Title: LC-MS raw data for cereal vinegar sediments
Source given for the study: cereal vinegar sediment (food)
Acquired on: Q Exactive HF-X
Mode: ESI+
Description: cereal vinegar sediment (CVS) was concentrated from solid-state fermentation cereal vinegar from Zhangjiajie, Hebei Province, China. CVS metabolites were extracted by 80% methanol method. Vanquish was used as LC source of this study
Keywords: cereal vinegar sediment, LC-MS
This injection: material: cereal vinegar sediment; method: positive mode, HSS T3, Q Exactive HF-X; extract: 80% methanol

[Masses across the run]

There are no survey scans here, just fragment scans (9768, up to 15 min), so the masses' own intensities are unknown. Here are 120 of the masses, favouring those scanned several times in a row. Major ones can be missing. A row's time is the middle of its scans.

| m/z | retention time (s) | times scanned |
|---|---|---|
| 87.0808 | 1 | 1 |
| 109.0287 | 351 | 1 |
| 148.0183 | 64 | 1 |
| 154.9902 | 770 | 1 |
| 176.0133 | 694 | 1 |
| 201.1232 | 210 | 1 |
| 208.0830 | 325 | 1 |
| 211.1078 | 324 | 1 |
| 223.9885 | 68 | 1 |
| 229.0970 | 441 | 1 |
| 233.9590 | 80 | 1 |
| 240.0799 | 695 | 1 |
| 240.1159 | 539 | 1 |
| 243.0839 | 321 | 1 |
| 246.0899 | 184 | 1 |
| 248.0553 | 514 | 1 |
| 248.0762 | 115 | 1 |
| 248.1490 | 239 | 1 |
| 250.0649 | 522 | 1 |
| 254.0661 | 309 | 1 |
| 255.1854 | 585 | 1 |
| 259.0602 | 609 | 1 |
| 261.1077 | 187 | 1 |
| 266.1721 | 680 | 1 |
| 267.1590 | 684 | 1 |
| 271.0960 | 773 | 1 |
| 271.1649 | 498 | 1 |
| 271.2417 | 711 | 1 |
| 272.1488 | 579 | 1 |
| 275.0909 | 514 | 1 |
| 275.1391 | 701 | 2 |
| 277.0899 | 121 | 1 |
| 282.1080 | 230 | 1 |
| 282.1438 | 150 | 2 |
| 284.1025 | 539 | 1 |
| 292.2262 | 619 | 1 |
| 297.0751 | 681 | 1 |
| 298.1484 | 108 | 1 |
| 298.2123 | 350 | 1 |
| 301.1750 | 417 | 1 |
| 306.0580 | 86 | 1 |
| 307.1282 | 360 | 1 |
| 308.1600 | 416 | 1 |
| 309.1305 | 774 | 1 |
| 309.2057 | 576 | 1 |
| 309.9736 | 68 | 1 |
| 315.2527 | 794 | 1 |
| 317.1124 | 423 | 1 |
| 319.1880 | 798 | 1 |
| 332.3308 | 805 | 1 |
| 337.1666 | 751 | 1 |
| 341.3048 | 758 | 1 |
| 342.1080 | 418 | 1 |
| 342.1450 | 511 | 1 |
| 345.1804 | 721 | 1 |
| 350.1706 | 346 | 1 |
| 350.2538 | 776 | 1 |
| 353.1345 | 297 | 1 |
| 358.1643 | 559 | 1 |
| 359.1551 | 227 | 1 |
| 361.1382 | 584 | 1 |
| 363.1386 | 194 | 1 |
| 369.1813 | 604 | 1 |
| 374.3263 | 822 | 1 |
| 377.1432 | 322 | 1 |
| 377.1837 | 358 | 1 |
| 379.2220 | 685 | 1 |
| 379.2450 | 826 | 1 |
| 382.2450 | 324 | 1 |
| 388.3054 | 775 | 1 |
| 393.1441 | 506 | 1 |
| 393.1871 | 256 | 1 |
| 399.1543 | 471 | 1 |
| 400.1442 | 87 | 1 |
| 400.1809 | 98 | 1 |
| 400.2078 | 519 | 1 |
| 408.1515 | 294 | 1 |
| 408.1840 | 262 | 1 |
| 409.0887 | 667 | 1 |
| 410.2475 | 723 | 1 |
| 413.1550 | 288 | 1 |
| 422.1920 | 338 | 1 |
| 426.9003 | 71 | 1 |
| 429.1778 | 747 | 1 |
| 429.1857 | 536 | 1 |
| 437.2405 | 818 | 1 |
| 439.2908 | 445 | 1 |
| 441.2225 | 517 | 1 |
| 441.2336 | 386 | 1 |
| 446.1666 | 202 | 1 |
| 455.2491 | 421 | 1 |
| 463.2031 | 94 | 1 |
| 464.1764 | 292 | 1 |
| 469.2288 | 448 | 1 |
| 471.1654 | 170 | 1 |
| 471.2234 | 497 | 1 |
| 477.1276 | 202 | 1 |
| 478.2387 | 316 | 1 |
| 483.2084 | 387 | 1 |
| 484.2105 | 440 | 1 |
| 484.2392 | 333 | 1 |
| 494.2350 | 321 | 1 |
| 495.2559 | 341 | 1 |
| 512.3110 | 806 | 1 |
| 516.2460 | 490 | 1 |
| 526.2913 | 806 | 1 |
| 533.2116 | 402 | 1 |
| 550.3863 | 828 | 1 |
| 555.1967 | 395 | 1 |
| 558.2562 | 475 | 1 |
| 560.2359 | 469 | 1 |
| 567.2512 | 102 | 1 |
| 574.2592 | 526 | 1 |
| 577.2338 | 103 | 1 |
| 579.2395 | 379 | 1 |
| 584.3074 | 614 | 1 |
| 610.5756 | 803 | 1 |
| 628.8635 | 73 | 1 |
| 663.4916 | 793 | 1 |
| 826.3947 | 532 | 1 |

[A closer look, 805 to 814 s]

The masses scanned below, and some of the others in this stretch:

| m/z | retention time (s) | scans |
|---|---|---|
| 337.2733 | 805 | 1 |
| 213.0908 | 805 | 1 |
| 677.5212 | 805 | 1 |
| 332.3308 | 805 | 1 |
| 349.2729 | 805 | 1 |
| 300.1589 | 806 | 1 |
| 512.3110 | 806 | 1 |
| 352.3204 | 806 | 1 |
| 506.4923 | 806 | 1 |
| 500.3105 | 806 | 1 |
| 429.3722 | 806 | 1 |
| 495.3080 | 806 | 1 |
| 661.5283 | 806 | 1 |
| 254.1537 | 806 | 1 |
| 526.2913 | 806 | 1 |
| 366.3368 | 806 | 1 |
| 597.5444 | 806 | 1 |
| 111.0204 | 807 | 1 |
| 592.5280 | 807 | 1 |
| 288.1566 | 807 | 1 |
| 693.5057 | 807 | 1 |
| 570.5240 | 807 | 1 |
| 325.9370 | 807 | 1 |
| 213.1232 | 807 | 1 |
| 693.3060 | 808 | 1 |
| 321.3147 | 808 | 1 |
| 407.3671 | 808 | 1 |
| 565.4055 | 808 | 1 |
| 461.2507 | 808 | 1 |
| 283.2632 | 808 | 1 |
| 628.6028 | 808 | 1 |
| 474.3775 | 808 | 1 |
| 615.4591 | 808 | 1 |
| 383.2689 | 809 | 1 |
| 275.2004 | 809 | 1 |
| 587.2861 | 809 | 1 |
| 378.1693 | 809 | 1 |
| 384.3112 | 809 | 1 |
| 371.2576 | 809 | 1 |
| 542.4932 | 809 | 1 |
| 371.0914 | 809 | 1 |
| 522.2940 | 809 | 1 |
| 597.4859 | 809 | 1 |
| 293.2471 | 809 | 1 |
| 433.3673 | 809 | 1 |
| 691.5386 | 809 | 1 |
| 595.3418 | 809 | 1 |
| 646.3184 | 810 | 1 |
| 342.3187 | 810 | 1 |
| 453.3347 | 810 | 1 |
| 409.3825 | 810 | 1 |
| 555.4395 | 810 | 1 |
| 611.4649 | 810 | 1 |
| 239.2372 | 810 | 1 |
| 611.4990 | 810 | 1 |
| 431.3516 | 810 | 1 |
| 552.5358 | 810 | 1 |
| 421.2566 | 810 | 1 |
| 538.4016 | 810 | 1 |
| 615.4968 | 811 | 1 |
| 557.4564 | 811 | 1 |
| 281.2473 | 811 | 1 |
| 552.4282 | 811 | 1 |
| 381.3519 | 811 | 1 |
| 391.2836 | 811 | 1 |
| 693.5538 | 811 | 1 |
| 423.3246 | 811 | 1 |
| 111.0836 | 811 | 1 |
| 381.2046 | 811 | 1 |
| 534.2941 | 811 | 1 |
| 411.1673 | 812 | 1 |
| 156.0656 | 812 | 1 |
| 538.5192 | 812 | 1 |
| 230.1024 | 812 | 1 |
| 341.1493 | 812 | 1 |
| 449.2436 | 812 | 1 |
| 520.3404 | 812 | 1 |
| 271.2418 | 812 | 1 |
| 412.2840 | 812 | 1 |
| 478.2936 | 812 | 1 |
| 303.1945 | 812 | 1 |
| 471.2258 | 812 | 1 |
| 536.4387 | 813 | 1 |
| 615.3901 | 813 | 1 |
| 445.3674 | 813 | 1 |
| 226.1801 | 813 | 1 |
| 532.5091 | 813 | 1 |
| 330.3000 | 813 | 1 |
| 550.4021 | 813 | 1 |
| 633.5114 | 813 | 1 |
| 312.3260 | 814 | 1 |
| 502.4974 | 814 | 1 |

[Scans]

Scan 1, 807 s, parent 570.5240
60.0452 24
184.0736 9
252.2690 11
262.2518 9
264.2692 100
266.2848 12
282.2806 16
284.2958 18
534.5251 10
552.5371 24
Likely the lipid Cer 38:4;O2 (C38H69NO3, [M+H-H2O]+).
Peak formulas, by exact mass:
- 60.0452 C2H6NO+
- 252.2690 C17H34N+
- 264.2692 C18H34N+
- 266.2848 C18H36N+
- 282.2806 C18H36NO+
- 284.2958 C18H38NO+

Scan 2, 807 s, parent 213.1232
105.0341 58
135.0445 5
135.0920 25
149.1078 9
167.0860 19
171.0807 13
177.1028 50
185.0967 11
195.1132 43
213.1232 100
Ion formula C10H17N2O3+; adduct and structure open. May be an in-source fragment.
Peak formulas, by exact mass:
- 105.0341 C7H5O+
- 135.0445 C8H7O2+
- 135.0920 C8H11N2+ (loss of C2H6O3)
- 149.1078 C9H13N2+ (loss of CH2O2 + H2O)
- 177.1028 C10H13N2O+ (loss of 2 H2O)
- 195.1132 C10H15N2O2+ (loss of H2O)
- 213.1232 C10H17N2O3+ (precursor)

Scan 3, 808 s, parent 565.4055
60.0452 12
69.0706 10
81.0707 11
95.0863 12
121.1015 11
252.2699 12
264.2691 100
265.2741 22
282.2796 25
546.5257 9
By mass alone: 121.1015 C9H13+, 95.0863 C7H11+, 81.0707 C6H9+, 69.0706 C5H9+, 60.0452 C2H6NO+. Ranked ion formulas (unconfirmed): C28H57N2O9+, score 0.26.

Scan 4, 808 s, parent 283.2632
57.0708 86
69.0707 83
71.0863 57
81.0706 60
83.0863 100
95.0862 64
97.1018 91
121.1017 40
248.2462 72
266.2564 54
Ion formula C18H35O2+; adduct and structure open.
Peak formulas, by exact mass:
- 57.0708 C4H9+
- 69.0707 C5H9+
- 71.0863 C5H11+
- 81.0706 C6H9+
- 83.0863 C6H11+
- 95.0862 C7H11+ (loss of C11H24O2)
- 97.1018 C7H13+ (loss of C11H22O2)
- 121.1017 C9H13+

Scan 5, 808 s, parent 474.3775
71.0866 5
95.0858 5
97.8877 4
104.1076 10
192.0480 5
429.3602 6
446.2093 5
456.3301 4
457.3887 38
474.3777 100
By mass alone: 104.1076 C5H14NO+, 95.0858 C7H11+.

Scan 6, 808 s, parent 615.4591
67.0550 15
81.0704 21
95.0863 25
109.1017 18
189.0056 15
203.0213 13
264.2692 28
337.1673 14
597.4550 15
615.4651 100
By mass alone: 109.1017 C8H13+, 95.0863 C7H11+, 81.0704 C6H9+, 67.0550 C5H7+.

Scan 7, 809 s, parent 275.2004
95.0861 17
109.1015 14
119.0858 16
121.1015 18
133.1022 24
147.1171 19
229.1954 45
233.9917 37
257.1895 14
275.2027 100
Ion formula C18H27O2+; adduct and structure open.
Peak formulas, by exact mass:
- 95.0861 C7H11+ (loss of C11H16O2)
- 109.1015 C8H13+ (loss of C10H14O2)
- 119.0858 C9H11+ (loss of C9H16O2)
- 121.1015 C9H13+ (loss of C9H14O2)
- 133.1022 C10H13+ (loss of C8H14O2)
- 147.1171 C11H15+ (loss of C7H12O2)
- 229.1954 C17H25+ (loss of CH2O2)
- 275.2027 C18H27O2+ (precursor)

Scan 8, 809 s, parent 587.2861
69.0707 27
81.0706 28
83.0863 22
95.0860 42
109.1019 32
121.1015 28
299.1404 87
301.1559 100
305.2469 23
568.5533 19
Tentative composition C33H39N4O6+. This spectrum alone may not be enough to confirm it.
Possible structures for C33H38N4O6 [M+H]+ (probability):
- C=CC1=C(C)C(Cc2[nH]c(C=c3[nH]c(=CC4=NC(=O)C(C)C4=CC)c(C)c3CCC(=O)O)c(CCC(=O)O)c2C)NC1=O, p=0.25
- not listed, p=0.75
Peak formulas, by exact mass:
- 69.0707 C5H9+
- 81.0706 C6H9+
- 83.0863 C6H11+
- 95.0860 C7H11+
- 109.1019 C8H13+
- 121.1015 C9H13+
- 299.1404 C17H19N2O3+
- 301.1559 C17H21N2O3+
- 305.2469 C18H31N3O+•

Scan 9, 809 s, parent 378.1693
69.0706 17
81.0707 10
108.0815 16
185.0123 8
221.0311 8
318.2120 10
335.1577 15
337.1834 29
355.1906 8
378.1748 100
By mass alone: 108.0815 C7H10N+, 81.0707 C6H9+, 69.0706 C5H9+.

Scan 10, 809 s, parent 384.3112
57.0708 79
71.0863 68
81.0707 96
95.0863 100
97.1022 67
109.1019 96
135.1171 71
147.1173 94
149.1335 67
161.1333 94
Tentative composition C22H42NO4+.
Peak formulas, by exact mass:
- 57.0708 C4H9+
- 71.0863 C5H11+
- 81.0707 C6H9+
- 95.0863 C7H11+
- 97.1022 C7H13+
- 109.1019 C8H13+
- 135.1171 C10H15+
- 147.1173 C11H15+
- 149.1335 C11H17+
- 161.1333 C12H17+

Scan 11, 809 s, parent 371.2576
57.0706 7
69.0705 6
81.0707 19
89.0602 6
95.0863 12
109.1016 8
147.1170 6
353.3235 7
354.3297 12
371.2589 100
Ion formula C24H35O3+; adduct and structure open.
Peak formulas, by exact mass:
- 57.0706 C4H9+
- 69.0705 C5H9+
- 81.0707 C6H9+
- 95.0863 C7H11+
- 109.1016 C8H13+
- 147.1170 C11H15+
- 371.2589 C24H35O3+ (precursor)

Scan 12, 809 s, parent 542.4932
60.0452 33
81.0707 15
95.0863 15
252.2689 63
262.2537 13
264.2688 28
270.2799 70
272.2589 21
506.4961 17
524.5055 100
By mass alone: 95.0863 C7H11+, 81.0707 C6H9+, 60.0452 C2H6NO+.

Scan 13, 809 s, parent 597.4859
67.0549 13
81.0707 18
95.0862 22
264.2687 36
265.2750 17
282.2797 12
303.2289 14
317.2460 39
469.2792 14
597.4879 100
C37H66NaO4+; most likely C37H66O4 as [M+Na]+. No structure assigned. This scan alone may not settle the call.
Possible structures for C37H66O4 [M+Na]+ (probability):
- CCC=CCC=CCC=CCCCCCCCC(=O)OC(CCCCCCCCCC)CCCCCCCC(=O)O, p=0.12
- 8-[(Z)-nonadec-9-enoyl]oxyoctadeca-9,12-dienoic acid, CCCCCC=CCC=CC(CCCCCCC(=O)O)OC(=O)CCCCCCCC=CCCCCCCCCC, p=0.05
- not listed, p=0.83
Peak formulas, by exact mass:
- 67.0549 C5H7+
- 81.0707 C6H9+
- 95.0862 C7H11+
- 317.2460 C19H34NaO2+
- 597.4879 C37H66NaO4+ (precursor)

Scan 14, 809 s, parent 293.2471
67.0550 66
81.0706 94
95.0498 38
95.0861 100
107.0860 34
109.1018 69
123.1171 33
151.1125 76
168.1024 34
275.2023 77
Ion formula C19H33O2+; adduct and structure open.
Peak formulas, by exact mass:
- 67.0550 C5H7+
- 81.0706 C6H9+
- 95.0498 C6H7O+ (loss of C13H26O)
- 95.0861 C7H11+ (loss of C12H22O2)
- 107.0860 C8H11+ (loss of C11H22O2)
- 109.1018 C8H13+ (loss of C11H20O2)
- 123.1171 C9H15+ (loss of C10H18O2)
- 151.1125 C10H15O+ (loss of C9H18O)

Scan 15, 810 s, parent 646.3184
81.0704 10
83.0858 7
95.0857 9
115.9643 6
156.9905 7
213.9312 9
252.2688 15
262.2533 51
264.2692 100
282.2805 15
By mass alone: 95.0857 C7H11+, 83.0858 C6H11+, 81.0704 C6H9+.

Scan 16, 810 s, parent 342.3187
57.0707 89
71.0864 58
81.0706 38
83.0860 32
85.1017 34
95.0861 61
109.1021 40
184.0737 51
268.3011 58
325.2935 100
Losses from the precursor: NH3 to 325.2935. By mass alone: 109.1021 C8H13+, 95.0861 C7H11+, 85.1017 C6H13+, 83.0860 C6H11+, 81.0706 C6H9+.

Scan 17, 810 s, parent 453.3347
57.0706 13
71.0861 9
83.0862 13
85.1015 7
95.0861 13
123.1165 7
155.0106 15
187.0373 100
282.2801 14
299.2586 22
By mass alone: 95.0861 C7H11+, 85.1015 C6H13+, 83.0862 C6H11+, 71.0861 C5H11+, 57.0706 C4H9+. Ranked ion formulas (unconfirmed): C23H50O6P+, score 0.13.

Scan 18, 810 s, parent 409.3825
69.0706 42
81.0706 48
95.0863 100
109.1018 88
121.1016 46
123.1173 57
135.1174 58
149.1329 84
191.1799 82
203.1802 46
Ion formula C30H49+; adduct and structure open.
Peak formulas, by exact mass:
- 69.0706 C5H9+
- 81.0706 C6H9+
- 95.0863 C7H11+
- 109.1018 C8H13+
- 121.1016 C9H13+
- 123.1173 C9H15+
- 135.1174 C10H15+
- 149.1329 C11H17+
- 191.1799 C14H23+
- 203.1802 C15H23+

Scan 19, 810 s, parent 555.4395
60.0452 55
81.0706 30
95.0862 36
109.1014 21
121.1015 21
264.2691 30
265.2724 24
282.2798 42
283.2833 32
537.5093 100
By mass alone: 121.1015 C9H13+, 109.1014 C8H13+, 95.0862 C7H11+, 81.0706 C6H9+.

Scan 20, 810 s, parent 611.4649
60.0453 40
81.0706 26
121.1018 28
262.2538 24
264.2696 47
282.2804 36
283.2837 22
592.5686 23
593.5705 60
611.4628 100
By mass alone: 121.1018 C9H13+, 81.0706 C6H9+.

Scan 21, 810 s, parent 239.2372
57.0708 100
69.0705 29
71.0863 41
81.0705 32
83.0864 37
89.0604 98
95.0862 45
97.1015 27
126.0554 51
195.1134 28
Tentative composition C16H31O+.
Peak formulas, by exact mass:
- 57.0708 C4H9+ (loss of C12H22O)
- 69.0705 C5H9+ (loss of C11H22O)
- 71.0863 C5H11+ (loss of C11H20O)
- 81.0705 C6H9+ (loss of C10H22O)
- 83.0864 C6H11+ (loss of C10H20O)
- 95.0862 C7H11+ (loss of C9H20O)
- 97.1015 C7H13+ (loss of C9H18O)

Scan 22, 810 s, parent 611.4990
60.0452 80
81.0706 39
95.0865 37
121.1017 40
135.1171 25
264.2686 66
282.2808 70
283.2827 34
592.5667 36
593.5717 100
By mass alone: 135.1171 C10H15+, 121.1017 C9H13+, 81.0706 C6H9+.

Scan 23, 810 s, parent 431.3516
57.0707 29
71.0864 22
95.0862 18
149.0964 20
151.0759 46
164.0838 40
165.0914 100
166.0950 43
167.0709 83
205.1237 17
Ion formula C28H47O3+; adduct and structure open. This scan alone may not settle the call.
Peak formulas, by exact mass:
- 57.0707 C4H9+
- 71.0864 C5H11+
- 95.0862 C7H11+
- 149.0964 C10H13O+
- 151.0759 C9H11O2+
- 164.0838 C10H12O2+•
- 165.0914 C10H13O2+
- 167.0709 C9H11O3+
- 205.1237 C13H17O2+

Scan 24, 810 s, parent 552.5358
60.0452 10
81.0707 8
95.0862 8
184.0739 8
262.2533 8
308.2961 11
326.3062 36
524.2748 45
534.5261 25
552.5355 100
Ion formula C35H70NO3+; adduct and structure open.
Peak formulas, by exact mass:
- 60.0452 C2H6NO+
- 81.0707 C6H9+
- 95.0862 C7H11+
- 262.2533 C18H32N+
- 308.2961 C20H38NO+
- 326.3062 C20H40NO2+
- 534.5261 C35H68NO2+ (loss of H2O)
- 552.5355 C35H70NO3+ (precursor)

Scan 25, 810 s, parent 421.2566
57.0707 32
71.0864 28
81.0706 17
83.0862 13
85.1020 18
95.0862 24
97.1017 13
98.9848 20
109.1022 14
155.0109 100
By mass alone: 97.1017 C7H13+, 95.0862 C7H11+, 85.1020 C6H13+, 83.0862 C6H11+, 81.0706 C6H9+.

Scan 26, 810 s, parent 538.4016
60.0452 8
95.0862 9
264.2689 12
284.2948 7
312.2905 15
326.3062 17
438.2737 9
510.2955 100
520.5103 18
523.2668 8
By mass alone: 95.0862 C7H11+.

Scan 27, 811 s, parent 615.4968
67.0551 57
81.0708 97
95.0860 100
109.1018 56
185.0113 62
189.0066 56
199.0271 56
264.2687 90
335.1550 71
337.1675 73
Tentative composition C39H67O5+.

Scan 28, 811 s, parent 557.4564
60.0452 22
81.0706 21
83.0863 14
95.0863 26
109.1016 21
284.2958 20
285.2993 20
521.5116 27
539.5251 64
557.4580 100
Tentative composition C36H61O4+. This spectrum alone may not be enough to confirm it.

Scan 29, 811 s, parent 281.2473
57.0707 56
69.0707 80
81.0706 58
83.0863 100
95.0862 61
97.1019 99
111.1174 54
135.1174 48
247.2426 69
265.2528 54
Ion formula C18H33O2+; adduct and structure open.
Peak formulas, by exact mass:
- 57.0707 C4H9+
- 69.0707 C5H9+
- 81.0706 C6H9+
- 83.0863 C6H11+ (loss of C12H22O2)
- 95.0862 C7H11+ (loss of C11H22O2)
- 97.1019 C7H13+ (loss of C11H20O2)
- 111.1174 C8H15+ (loss of C10H18O2)
- 135.1174 C10H15+ (loss of C8H18O2)

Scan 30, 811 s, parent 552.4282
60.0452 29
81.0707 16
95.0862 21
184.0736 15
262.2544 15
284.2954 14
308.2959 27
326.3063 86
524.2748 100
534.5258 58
By mass alone: 95.0862 C7H11+, 81.0707 C6H9+.

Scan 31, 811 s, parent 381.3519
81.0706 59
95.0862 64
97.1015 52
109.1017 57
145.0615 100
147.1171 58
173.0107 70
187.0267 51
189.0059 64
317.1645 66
By mass alone: 147.1171 C11H15+, 145.0615 C5H9N2O3+, 109.1017 C8H13+, 97.1015 C7H13+, 95.0862 C7H11+, 81.0706 C6H9+.

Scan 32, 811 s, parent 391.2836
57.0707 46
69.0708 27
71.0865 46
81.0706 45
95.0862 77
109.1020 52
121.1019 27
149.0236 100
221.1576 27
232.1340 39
C24H39O4+; most likely C24H38O4 as [M+H]+. No structure assigned.
Peak formulas, by exact mass:
- 57.0707 C4H9+
- 69.0708 C5H9+
- 71.0865 C5H11+
- 81.0706 C6H9+
- 95.0862 C7H11+
- 109.1020 C8H13+
- 121.1019 C9H13+
- 149.0236 C8H5O3+

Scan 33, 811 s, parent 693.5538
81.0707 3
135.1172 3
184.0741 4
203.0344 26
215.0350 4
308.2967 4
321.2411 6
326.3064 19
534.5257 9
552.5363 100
C37H78N2O7P+; most likely C37H77N2O7P as [M+H]+. No structure assigned. Class: Organic phosphoric acids and derivatives.
Peak formulas, by exact mass:
- 326.3064 C20H40NO2+
- 534.5257 C35H68NO2+
- 552.5363 C35H70NO3+ (loss of C2H8NO4P)

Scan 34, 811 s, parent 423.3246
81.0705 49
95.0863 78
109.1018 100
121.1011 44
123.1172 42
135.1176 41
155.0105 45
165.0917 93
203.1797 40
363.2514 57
By mass alone: 135.1176 C10H15+, 123.1172 C9H15+, 109.1018 C8H13+, 95.0863 C7H11+, 81.0705 C6H9+. Ranked ion formulas (unconfirmed): C29H43O2+, score 0.34.

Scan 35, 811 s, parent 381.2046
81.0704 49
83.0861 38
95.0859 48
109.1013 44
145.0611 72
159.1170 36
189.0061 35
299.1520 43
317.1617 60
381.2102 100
By mass alone: 159.1170 C12H15+, 145.0611 C5H9N2O3+, 109.1013 C8H13+, 95.0859 C7H11+, 83.0861 C6H11+, 81.0704 C6H9+.

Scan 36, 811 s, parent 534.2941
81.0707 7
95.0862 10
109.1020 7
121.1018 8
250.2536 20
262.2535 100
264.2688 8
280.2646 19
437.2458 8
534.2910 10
By mass alone: 121.1018 C9H13+, 109.1020 C8H13+, 95.0862 C7H11+, 81.0707 C6H9+.

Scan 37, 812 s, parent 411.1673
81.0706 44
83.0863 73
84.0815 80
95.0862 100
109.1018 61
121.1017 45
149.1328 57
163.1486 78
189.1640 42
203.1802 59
By mass alone: 163.1486 C12H19+, 149.1328 C11H17+, 121.1017 C9H13+, 109.1018 C8H13+, 95.0862 C7H11+, 84.0815 C5H10N+, 83.0863 C6H11+, 81.0706 C6H9+.

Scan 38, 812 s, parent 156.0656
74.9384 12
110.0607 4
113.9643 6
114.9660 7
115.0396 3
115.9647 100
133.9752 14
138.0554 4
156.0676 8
Tentative composition C7H10NO3+. This spectrum alone may not be enough to confirm it. Much of the strong signal is not assigned to this ion.

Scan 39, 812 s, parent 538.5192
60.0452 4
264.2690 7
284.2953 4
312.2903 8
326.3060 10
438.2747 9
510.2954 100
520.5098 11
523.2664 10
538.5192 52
Ion formula C34H68NO3+; adduct and structure open.

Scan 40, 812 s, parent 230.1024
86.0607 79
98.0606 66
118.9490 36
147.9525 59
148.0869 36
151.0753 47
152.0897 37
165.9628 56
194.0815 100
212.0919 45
Ion formula C10H16NO5+; adduct and structure open.
Peak formulas, by exact mass:
- 86.0607 C4H8NO+ (loss of C6H8O4)
- 98.0606 C5H8NO+ (loss of C5H8O4)
- 151.0753 C9H11O2+ (loss of CH5NO3)
- 194.0815 C10H12NO3+ (loss of 2 H2O)
- 212.0919 C10H14NO4+ (loss of H2O)

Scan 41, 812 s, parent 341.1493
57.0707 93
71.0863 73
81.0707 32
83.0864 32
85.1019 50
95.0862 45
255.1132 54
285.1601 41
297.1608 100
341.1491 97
Losses from the precursor: CO2 to 297.1608. By mass alone: 95.0862 C7H11+, 85.1019 C6H13+, 83.0864 C6H11+, 81.0707 C6H9+, 71.0863 C5H11+.

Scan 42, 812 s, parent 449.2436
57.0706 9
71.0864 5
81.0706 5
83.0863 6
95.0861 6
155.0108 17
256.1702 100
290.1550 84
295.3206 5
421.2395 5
By mass alone: 95.0861 C7H11+, 83.0863 C6H11+, 81.0706 C6H9+, 57.0706 C4H9+. Ranked ion formulas (unconfirmed): C27H33N2O4+, score 0.36.

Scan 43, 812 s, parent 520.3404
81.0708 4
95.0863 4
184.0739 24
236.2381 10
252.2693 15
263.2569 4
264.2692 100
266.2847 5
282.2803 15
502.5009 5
Ranked ion formulas (unconfirmed): C26H51NO7P+, score 0.18; C33H46NO4+, score 0.13.

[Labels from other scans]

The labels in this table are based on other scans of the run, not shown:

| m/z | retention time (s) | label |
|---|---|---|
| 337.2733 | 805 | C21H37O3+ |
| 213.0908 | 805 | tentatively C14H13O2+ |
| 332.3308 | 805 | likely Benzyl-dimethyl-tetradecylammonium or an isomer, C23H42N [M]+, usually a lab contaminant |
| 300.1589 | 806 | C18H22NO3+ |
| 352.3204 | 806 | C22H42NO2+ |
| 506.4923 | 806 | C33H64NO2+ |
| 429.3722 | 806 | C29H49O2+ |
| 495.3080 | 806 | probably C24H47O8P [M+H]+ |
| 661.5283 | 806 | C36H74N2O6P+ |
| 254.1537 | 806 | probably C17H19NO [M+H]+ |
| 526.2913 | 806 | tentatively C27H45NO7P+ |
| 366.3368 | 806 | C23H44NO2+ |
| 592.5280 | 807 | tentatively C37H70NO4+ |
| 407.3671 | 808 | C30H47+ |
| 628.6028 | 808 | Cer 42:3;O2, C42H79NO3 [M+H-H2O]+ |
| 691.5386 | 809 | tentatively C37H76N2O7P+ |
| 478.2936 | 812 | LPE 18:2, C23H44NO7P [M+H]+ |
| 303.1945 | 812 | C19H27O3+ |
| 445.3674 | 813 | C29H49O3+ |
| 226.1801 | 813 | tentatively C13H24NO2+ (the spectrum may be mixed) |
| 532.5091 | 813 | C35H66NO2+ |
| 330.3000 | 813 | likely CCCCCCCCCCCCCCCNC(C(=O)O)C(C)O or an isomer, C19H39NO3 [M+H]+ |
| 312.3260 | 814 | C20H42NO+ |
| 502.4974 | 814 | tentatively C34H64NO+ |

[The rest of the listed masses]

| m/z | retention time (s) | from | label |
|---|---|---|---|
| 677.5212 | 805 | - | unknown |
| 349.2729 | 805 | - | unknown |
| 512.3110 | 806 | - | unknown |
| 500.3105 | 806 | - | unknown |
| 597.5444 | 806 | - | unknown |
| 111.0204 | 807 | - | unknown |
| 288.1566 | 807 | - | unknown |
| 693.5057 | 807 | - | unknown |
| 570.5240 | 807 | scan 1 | likely Cer 38:4;O2, C38H69NO3 [M+H-H2O]+ |
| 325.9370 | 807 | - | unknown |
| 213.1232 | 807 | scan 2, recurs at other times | C10H17N2O3+ (perhaps background, or a peak's tail) |
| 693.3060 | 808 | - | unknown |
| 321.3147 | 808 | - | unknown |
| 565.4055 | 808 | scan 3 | unknown |
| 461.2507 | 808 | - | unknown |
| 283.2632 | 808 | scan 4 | C18H35O2+ |
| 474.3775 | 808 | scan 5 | unknown |
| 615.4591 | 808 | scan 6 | unknown |
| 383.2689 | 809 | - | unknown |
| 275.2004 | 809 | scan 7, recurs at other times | C18H27O2+ (perhaps background, or a peak's tail) |
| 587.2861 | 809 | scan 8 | tentatively C33H39N4O6+ |
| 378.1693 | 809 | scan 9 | unknown |
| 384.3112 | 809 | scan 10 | tentatively C22H42NO4+ |
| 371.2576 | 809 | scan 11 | C24H35O3+ |
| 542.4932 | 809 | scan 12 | unknown |
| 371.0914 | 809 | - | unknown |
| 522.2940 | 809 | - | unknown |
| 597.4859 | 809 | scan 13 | probably C37H66O4 [M+Na]+ |
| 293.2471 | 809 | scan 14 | C19H33O2+ |
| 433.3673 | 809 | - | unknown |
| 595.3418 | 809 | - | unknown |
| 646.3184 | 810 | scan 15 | unknown |
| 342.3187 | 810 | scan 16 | unknown |
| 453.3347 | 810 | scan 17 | unknown |
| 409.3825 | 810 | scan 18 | C30H49+ |
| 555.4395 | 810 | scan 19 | unknown |
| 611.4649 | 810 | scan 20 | unknown |
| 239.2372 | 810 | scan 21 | tentatively C16H31O+ |
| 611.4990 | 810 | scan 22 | unknown |
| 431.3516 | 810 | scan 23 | probably C28H47O3+ |
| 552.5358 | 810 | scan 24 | C35H70NO3+ |
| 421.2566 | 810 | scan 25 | unknown |
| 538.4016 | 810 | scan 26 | unknown |
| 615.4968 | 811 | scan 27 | tentatively C39H67O5+ |
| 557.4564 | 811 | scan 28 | tentatively C36H61O4+ |
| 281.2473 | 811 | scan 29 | C18H33O2+ |
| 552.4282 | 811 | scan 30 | unknown |
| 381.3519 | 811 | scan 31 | unknown |
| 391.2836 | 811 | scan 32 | probably C24H38O4 [M+H]+ |
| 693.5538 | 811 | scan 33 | probably C37H77N2O7P [M+H]+ |
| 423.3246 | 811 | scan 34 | unknown |
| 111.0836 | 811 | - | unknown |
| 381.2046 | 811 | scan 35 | unknown |
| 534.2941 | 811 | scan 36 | unknown |
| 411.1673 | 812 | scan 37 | unknown |
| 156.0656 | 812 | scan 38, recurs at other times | tentatively C7H10NO3+ (the spectrum may be mixed) (perhaps background, or a peak's tail) |
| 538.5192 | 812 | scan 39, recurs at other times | probably C34H68NO3+ (perhaps background, or a peak's tail) |
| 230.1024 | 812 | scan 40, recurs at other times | C10H16NO5+ (perhaps background, or a peak's tail) |
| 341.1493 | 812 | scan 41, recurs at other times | unknown (perhaps background, or a peak's tail) |
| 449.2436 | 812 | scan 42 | unknown |
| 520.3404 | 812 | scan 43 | unknown |
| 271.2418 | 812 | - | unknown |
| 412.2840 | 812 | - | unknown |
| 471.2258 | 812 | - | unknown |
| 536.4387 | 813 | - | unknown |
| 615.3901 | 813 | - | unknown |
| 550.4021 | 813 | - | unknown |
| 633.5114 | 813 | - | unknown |